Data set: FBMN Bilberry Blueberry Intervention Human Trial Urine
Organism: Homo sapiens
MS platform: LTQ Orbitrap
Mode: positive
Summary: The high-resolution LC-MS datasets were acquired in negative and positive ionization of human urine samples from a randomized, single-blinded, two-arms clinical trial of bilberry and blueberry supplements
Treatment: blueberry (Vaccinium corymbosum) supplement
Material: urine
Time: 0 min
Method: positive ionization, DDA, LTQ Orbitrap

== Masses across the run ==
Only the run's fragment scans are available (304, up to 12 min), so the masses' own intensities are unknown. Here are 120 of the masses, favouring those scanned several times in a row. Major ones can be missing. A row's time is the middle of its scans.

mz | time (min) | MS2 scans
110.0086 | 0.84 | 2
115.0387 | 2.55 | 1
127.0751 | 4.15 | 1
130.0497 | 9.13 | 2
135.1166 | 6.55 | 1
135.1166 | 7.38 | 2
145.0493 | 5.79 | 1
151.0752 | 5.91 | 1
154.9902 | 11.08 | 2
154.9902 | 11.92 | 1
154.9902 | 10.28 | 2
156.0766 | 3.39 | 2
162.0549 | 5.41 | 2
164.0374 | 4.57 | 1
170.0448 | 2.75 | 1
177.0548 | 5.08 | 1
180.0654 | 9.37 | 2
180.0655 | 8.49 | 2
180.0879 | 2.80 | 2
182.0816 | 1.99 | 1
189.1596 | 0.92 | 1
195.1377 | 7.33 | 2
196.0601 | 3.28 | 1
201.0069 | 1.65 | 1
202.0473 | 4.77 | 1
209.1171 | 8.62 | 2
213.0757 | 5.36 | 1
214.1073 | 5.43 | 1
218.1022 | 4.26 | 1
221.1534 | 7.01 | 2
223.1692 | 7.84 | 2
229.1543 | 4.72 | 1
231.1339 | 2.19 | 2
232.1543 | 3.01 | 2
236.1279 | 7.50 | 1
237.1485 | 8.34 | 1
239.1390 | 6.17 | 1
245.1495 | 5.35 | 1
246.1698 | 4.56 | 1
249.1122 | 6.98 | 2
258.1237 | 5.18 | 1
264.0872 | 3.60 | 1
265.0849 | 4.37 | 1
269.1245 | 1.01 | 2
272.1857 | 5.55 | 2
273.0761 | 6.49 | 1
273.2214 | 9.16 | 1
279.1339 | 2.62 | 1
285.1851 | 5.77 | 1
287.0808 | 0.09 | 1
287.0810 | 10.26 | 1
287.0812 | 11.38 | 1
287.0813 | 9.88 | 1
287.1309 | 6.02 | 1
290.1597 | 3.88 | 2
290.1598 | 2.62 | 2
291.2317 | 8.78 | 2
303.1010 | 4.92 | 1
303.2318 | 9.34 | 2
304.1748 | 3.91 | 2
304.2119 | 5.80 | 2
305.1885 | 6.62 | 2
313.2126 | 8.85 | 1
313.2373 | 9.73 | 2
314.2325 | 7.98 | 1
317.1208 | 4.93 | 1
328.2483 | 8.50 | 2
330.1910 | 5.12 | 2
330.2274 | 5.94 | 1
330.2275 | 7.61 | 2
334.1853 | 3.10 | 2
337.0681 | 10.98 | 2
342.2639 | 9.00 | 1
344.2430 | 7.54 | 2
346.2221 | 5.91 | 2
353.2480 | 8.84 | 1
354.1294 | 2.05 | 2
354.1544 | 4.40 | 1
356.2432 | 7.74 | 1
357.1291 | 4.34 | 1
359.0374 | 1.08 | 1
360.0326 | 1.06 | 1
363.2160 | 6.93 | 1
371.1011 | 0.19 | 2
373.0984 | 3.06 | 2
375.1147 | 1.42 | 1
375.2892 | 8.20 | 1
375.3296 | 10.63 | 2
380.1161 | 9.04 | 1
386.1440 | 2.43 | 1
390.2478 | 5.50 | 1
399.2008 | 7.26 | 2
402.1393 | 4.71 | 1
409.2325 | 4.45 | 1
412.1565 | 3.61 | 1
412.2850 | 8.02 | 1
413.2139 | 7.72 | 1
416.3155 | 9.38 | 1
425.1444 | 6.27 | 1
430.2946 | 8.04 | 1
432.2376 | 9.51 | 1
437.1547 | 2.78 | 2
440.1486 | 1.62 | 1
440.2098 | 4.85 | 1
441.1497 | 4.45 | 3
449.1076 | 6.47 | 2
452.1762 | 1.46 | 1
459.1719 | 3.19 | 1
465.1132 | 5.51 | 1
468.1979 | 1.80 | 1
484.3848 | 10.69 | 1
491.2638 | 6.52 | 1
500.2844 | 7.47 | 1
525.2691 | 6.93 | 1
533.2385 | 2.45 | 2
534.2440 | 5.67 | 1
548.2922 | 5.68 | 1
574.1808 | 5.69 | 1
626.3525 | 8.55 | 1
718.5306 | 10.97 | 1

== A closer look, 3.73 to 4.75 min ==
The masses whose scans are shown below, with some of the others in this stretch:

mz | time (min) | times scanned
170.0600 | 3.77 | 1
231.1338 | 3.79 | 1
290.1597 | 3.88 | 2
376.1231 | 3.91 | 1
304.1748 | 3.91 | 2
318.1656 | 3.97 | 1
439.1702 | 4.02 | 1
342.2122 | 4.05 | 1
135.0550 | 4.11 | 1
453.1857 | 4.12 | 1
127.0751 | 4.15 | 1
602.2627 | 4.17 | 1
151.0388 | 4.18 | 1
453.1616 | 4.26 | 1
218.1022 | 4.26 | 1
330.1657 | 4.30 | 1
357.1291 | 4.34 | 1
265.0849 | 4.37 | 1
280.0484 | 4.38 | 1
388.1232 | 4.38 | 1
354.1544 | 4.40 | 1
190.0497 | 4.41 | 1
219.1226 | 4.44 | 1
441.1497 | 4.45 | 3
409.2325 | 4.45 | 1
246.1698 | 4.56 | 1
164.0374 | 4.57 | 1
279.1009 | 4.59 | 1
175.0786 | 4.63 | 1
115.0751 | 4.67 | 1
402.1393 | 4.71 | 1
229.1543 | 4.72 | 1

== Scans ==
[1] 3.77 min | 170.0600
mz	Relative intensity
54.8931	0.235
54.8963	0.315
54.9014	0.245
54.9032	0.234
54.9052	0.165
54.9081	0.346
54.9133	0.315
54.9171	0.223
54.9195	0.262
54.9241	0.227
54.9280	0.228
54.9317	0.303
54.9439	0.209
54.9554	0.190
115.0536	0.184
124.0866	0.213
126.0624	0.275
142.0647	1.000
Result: Ion C11H8NO+, likely [M+H]+ of C11H7NO; structure open. Some main peaks are unassigned, so the spectrum may be mixed.

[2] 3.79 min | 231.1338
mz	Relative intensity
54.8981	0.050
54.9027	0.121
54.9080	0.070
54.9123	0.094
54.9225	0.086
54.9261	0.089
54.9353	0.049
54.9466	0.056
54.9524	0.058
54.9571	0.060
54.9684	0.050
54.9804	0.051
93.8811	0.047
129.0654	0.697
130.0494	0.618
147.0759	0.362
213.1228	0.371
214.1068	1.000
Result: Ion C10H19N2O4+, likely [M+H]+ of C10H18N2O4; structure open. (p = 0.90). Class: Carboxylic acids and derivatives.
Peaks: 129.0654 C5H9N2O2+; 130.0494 C5H8NO3+; 147.0759 C5H11N2O3+ (C5H8O lost); 213.1228 C10H17N2O3+ (H2O lost); 214.1068 C10H16NO4+ (NH3 lost)

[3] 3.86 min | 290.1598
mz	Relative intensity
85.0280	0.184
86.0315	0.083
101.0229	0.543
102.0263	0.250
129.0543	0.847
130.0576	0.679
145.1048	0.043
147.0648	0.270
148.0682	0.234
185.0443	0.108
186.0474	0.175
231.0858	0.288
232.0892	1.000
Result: Composition C13H24NO6+; not identified further. Some main peaks are unassigned, so the spectrum may be mixed.

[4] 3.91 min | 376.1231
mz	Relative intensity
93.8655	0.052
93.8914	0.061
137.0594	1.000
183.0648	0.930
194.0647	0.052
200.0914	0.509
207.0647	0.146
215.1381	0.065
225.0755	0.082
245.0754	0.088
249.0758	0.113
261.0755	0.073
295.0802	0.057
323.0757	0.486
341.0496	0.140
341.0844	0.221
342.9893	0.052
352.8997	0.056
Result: Composition C15H22NO10+; not identified further. (p = 1.00). Class: Organooxygen compounds.
Peaks: 137.0594 C8H9O2+; 183.0648 C9H11O4+; 194.0647 C6H12NO6+; 200.0914 C9H14NO4+; 207.0647 C11H11O4+; 225.0755 C11H13O5+; 249.0758 C13H13O5+; 261.0755 C14H13O5+; 295.0802 C14H15O7+; 323.0757 C15H15O8+ (2 H2O + NH3 lost)

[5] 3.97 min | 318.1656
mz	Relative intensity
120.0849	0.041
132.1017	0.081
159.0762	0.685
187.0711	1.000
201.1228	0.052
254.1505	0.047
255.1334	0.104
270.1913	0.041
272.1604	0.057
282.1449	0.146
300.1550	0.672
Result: Ion C13H24N3O6+, likely [M+H]+ of C13H23N3O6; structure open. (p = 0.96).
Peaks: 132.1017 C6H14NO2+; 159.0762 C6H11N2O3+; 187.0711 C7H11N2O4+; 201.1228 C9H17N2O3+; 255.1334 C12H19N2O4+ (CH5NO2 lost); 272.1604 C12H22N3O4+ (CH2O2 lost); 282.1449 C13H20N3O4+ (2 H2O lost); 300.1550 C13H22N3O5+ (H2O lost)

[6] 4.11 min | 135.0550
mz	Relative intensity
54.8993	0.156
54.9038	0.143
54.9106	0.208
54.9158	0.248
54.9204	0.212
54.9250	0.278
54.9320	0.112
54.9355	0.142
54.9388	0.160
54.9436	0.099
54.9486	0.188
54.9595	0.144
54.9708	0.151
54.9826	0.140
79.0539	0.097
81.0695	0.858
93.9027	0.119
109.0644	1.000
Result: Ion formula probably C7H7N2O+. A better scan would help confirm this. Some main peaks are unassigned, so the spectrum may be mixed.

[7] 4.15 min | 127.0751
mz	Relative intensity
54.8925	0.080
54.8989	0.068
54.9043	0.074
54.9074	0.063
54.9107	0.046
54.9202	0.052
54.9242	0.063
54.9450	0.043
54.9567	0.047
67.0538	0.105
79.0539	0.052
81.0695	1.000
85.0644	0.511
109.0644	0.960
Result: Ion C7H11O2+, likely [M+H]+ of C7H10O2; structure open. A better scan would help confirm this. (p = 0.85).
Peaks: 67.0538 C5H7+ (C2H4O2 lost); 79.0539 C6H7+ (CH4O2 lost); 81.0695 C6H9+ (CH2O2 lost); 85.0644 C5H9O+ (C2H2O lost); 109.0644 C7H9O+ (H2O lost)

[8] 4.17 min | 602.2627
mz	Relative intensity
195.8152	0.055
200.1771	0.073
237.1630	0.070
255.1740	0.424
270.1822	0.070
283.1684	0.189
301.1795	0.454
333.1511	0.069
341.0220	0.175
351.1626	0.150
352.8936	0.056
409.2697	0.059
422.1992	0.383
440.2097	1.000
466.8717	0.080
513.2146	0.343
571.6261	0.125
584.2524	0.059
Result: Precursor loses C6H10O5 to 440.2097, C6H12O6 to 422.1992.

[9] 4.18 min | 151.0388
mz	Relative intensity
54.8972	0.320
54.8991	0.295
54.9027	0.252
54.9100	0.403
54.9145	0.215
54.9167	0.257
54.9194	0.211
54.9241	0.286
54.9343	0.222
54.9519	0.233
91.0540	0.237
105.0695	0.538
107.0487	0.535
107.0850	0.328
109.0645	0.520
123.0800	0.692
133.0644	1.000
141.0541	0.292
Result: Ion formula probably C8H7O3+. Some main peaks are unassigned, so the spectrum may be mixed.

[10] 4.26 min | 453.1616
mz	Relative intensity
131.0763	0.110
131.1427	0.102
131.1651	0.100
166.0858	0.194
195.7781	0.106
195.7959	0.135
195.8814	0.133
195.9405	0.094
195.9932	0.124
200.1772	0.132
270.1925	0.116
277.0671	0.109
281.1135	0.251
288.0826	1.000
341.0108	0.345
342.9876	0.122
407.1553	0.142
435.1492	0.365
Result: Tentatively O=C(O)CCC(CCCCNS(=O)(=O)c1ccc(Cl)cc1)CCCc1cccnc1 (C22H29ClN2O4S, [M+H]+). A better scan would help confirm this. (p = 0.55).
Chance of each structure for C22H29ClN2O4S [M+H]+: O=C(O)CCC(CCCCNS(=O)(=O)c1ccc(Cl)cc1)CCCc1cccnc1 0.55; something else 0.45
Peaks: 131.1427 C8H19O+; 166.0858 C9H12NO2+; 195.9932 C7H4N2O3S+•; 277.0671 C15H16ClNS+•; 288.0826 C19H14NS+; 407.1553 C21H28ClN2O2S+ (CH2O2 lost); 435.1492 C22H28ClN2O3S+ (H2O lost)

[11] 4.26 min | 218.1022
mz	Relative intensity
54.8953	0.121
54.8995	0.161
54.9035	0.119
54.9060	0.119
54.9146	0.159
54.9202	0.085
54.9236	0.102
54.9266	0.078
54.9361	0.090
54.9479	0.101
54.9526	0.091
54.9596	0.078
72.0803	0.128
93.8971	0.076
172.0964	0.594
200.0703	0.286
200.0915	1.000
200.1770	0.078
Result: Ion C9H16NO5+, likely [M+H]+ of C9H15NO5; structure open. (p = 0.78).
Peaks: 72.0803 C4H10N+; 172.0964 C8H14NO3+ (CH2O2 lost); 200.0915 C9H14NO4+ (H2O lost)

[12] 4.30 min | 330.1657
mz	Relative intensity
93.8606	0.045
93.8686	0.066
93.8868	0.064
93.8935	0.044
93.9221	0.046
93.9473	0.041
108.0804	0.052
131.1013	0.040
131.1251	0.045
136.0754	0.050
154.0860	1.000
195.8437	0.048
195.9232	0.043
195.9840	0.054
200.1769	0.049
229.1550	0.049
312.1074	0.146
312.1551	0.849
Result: Ion formula probably C14H24N3O6+. (p = 0.70).
Peaks: 108.0804 C7H10N+; 136.0754 C8H10NO+; 154.0860 C8H12NO2+; 229.1550 C11H21N2O3+; 312.1551 C14H22N3O5+ (H2O lost)

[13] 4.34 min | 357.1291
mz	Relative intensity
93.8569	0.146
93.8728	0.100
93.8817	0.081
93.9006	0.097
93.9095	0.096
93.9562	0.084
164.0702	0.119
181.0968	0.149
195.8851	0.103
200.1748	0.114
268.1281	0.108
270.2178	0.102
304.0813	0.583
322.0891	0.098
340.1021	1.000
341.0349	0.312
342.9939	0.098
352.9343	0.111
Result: Ion formula probably C15H21N2O8+. (p = 0.79).
Chance of each structure for C15H17NO8 [M+NH4]+: O=C1NC2C(O)C(O)C(O)C(CO)C2c2cc3c(c(O)c21)OCO3 0.15; something else 0.85
Peaks: 164.0702 C9H10NO2+; 181.0968 C9H13N2O2+; 304.0813 C15H14NO6+ (2 H2O + NH3 lost); 340.1021 C15H18NO8+ (NH3 lost)

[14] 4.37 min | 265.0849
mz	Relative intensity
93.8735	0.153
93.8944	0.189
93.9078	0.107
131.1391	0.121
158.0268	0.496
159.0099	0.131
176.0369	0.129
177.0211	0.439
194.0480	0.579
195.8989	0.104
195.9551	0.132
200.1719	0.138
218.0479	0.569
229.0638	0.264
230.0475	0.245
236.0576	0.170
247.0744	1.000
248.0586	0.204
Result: Tentative formulas, best first: C9H17N2O5S+, score 0.58; C12H14ClN4O+, score 0.41. If right, neutral C9H16N2O5S, [M+H]+. If C9H17N2O5S+: fragment formulas: 248.0586 C9H14NO5S+, 247.0744 C9H15N2O4S+, 236.0576 C8H14NO5S+, 230.0475 C9H12NO4S+, 229.0638 C9H13N2O3S+, 218.0479 C8H12NO4S+, 194.0480 C6H12NO4S+, 177.0211 C6H9O4S+, 176.0369 C6H10NO3S+, 159.0099 C6H7O3S+, 158.0268 C6H8NO2S+. Precursor loses NH3 to 248.0586, H2O to 247.0744, H2O + NH3 to 230.0475, 2 H2O to 229.0638.

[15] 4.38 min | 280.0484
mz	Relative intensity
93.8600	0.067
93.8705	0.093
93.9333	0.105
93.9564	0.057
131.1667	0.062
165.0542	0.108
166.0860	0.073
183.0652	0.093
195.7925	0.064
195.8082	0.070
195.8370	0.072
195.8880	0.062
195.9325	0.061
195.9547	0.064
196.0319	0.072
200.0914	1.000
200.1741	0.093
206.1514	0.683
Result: Precursor loses SO3 to 200.0914.

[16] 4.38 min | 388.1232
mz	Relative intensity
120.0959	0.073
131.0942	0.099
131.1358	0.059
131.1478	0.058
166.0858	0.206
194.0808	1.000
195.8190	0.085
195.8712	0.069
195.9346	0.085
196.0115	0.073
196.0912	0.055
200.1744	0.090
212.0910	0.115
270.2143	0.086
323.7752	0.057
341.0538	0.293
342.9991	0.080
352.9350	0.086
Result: Ion formula probably C16H22NO10+. (p = 0.81).
Peaks: 166.0858 C9H12NO2+; 194.0808 C10H12NO3+; 212.0910 C10H14NO4+

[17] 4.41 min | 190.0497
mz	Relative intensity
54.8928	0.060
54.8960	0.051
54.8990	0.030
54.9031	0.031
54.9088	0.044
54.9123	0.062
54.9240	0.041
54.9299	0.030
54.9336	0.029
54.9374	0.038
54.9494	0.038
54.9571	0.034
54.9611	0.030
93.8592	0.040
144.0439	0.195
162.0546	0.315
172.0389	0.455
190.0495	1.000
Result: Ion C10H8NO3+, likely [M+H]+ of C10H7NO3; structure open. (p = 0.86).
Chance of each structure for C10H7NO3 [M+H]+: Kynurenic acid, O=C(O)c1cc(=O)c2ccccc2[nH]1 0.18; 1-hydroxy-1-benzazepine-2,5-dione, O=c1ccc(=O)n(O)c2ccccc12 0.03; something else 0.79
Peaks: 144.0439 C9H6NO+ (CH2O2 lost); 162.0546 C9H8NO2+ (CO lost); 172.0389 C10H6NO2+ (H2O lost); 190.0495 C10H8NO3+ (precursor)

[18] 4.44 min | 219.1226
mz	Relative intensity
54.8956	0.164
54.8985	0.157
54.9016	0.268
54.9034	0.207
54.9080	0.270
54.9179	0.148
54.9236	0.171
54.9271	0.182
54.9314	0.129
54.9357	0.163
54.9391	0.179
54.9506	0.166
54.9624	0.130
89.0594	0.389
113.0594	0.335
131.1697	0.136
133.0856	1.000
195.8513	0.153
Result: Ion C10H19O5+, likely [M+H]+ of C10H18O5; structure open. Some main peaks are unassigned, so the spectrum may be mixed.

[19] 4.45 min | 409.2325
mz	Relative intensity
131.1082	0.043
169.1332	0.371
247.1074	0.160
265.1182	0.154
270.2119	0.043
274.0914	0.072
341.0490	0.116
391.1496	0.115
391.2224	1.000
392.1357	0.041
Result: Ion C21H33N2O6+, likely [M+H]+ of C21H32N2O6; structure open. (p = 0.81).
Peaks: 169.1332 C9H17N2O+; 247.1074 C13H15N2O3+; 265.1182 C13H17N2O4+; 391.2224 C21H31N2O5+ (H2O lost)

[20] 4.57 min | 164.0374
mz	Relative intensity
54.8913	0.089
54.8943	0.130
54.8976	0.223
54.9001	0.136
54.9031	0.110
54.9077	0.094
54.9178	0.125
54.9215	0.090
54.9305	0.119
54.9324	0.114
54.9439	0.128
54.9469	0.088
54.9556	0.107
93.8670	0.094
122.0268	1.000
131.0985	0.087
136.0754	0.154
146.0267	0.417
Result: Ion C5H10NO3S+, likely [M+H]+ of C5H9NO3S; structure open. (p = 0.95). Class: Carboxylic acids and derivatives.
Chance of each structure for C5H9NO3S [M+H]+: N-acetyl-l-cysteine, CC(=O)NC(CS)C(=O)O 0.18; something else 0.82
Peaks: 122.0268 C3H8NO2S+ (C2H2O lost); 146.0267 C5H8NO2S+ (H2O lost)

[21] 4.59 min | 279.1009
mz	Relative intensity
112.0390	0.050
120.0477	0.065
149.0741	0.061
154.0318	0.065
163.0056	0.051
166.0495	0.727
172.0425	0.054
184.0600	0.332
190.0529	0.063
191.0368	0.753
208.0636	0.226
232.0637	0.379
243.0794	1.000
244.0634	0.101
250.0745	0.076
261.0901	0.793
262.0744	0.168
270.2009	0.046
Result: Ion C10H19N2O5S+, likely [M+H]+ of C10H18N2O5S; structure open. (p = 0.98).
Peaks: 112.0390 C5H6NO2+; 120.0477 C4H10NOS+; 149.0741 C5H13N2OS+; 154.0318 C7H8NOS+; 163.0056 C5H7O4S+; 166.0495 C8H8NO3+; 172.0425 C7H10NO2S+; 184.0600 C8H10NO4+; 190.0529 C7H12NO3S+ (C3H7NO2 lost); 191.0368 C7H11O4S+ (C3H8N2O lost); 208.0636 C7H14NO4S+ (C3H5NO lost); 232.0637 C9H14NO4S+ (CH5NO lost); 243.0794 C10H15N2O3S+ (2 H2O lost); 244.0634 C10H14NO4S+ (H2O + NH3 lost); 250.0745 C9H16NO5S+ (CH3N lost); 261.0901 C10H17N2O4S+ (H2O lost); 262.0744 C10H16NO5S+ (NH3 lost)

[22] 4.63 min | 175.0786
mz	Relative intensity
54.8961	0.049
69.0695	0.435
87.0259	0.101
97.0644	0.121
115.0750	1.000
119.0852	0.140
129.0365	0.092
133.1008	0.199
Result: Composition C8H15O2S+; not identified further. (p = 0.99).
Peaks: 69.0695 C5H9+; 87.0259 C4H7S+ (C4H8O2 lost); 97.0644 C6H9O+ (C2H6OS lost); 115.0750 C6H11O2+ (C2H4S lost); 129.0365 C6H9OS+ (C2H6O lost)

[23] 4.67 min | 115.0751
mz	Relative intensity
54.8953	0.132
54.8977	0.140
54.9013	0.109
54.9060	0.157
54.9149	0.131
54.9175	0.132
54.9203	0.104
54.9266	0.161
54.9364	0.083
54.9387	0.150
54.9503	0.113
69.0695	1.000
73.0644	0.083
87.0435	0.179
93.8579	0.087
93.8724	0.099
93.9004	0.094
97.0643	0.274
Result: Composition C6H11O2+; not identified further. (p = 1.00).
Chance of each structure: Caprolactone, O=C1CCCCCO1 as [M+H]+ 0.23; Hexane-2,5-dione, CC(=O)CCC(C)=O as [M+H]+ 0.15; 6-Hydroxycaproic acid, O=C(O)CCCCCO as [M+H-H2O]+ 0.15; 5-Hexanolide, CC1CCCC(=O)O1 as [M+H]+ 0.04; something else 0.43
Peaks: 69.0695 C5H9+ (CH2O2 lost); 73.0644 C4H9O+ (C2H2O lost); 87.0435 C4H7O2+ (C2H4 lost); 97.0643 C6H9O+ (H2O lost)

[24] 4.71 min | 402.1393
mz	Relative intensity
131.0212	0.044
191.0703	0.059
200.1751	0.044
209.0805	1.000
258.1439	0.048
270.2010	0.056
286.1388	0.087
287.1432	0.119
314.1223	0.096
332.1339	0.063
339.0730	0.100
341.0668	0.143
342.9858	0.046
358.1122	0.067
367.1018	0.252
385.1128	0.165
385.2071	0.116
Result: Ion C17H24NO10+, likely [M+NH4]+ of C17H20O10; structure open. (p = 0.81).
Peaks: 191.0703 C11H11O3+; 209.0805 C11H13O4+; 314.1223 C14H20NO7+ (C3H4O3 lost); 332.1339 C14H22NO8+ (C3H2O2 lost); 358.1122 C15H20NO9+ (C2H4O lost); 367.1018 C17H19O9+ (H2O + NH3 lost); 385.1128 C17H21O10+ (NH3 lost)

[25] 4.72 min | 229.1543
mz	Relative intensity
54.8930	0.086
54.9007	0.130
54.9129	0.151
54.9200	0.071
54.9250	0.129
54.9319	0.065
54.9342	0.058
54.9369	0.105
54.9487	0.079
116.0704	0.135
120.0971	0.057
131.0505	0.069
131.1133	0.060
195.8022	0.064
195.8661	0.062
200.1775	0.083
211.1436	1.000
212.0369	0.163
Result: Ion formula probably C11H21N2O3+. (p = 0.83).
Peaks: 116.0704 C5H10NO2+; 211.1436 C11H19N2O2+ (H2O lost)

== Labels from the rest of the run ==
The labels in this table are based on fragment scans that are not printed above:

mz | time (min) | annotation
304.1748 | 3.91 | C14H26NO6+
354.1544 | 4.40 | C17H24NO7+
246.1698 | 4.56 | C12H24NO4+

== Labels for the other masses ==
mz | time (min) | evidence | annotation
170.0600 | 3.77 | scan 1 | probably C11H7NO [M+H]+ (the spectrum may be mixed)
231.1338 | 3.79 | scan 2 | probably C10H18N2O4 [M+H]+
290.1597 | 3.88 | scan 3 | probably C13H24NO6+ (the spectrum may be mixed)
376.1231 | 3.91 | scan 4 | C15H22NO10+
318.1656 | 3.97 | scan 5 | probably C13H23N3O6 [M+H]+
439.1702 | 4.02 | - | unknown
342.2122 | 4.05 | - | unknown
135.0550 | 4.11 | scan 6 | tentatively C7H7N2O+ (the spectrum may be mixed)
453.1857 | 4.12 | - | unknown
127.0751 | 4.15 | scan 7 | probably C7H10O2 [M+H]+
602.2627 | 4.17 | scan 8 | unknown
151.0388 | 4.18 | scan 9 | tentatively C8H7O3+ (the spectrum may be mixed)
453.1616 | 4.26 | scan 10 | tentatively O=C(O)CCC(CCCCNS(=O)(=O)c1ccc(Cl)cc1)CCCc1cccnc1, C22H29ClN2O4S [M+H]+
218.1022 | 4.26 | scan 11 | probably C9H15NO5 [M+H]+
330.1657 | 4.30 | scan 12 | tentatively C14H24N3O6+
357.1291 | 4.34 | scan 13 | tentatively C15H21N2O8+
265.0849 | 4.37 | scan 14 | unknown
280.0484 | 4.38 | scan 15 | unknown
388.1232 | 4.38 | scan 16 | tentatively C16H22NO10+
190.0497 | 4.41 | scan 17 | probably C10H7NO3 [M+H]+
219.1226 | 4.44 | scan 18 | probably C10H18O5 [M+H]+ (the spectrum may be mixed)
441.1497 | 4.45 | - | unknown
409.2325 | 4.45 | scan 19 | probably C21H32N2O6 [M+H]+
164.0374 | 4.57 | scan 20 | probably C5H9NO3S [M+H]+
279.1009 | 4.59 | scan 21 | probably C10H18N2O5S [M+H]+
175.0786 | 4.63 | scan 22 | C8H15O2S+
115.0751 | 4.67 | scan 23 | C6H11O2+
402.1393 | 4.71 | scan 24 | probably C17H20O10 [M+NH4]+
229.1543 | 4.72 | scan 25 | tentatively C11H21N2O3+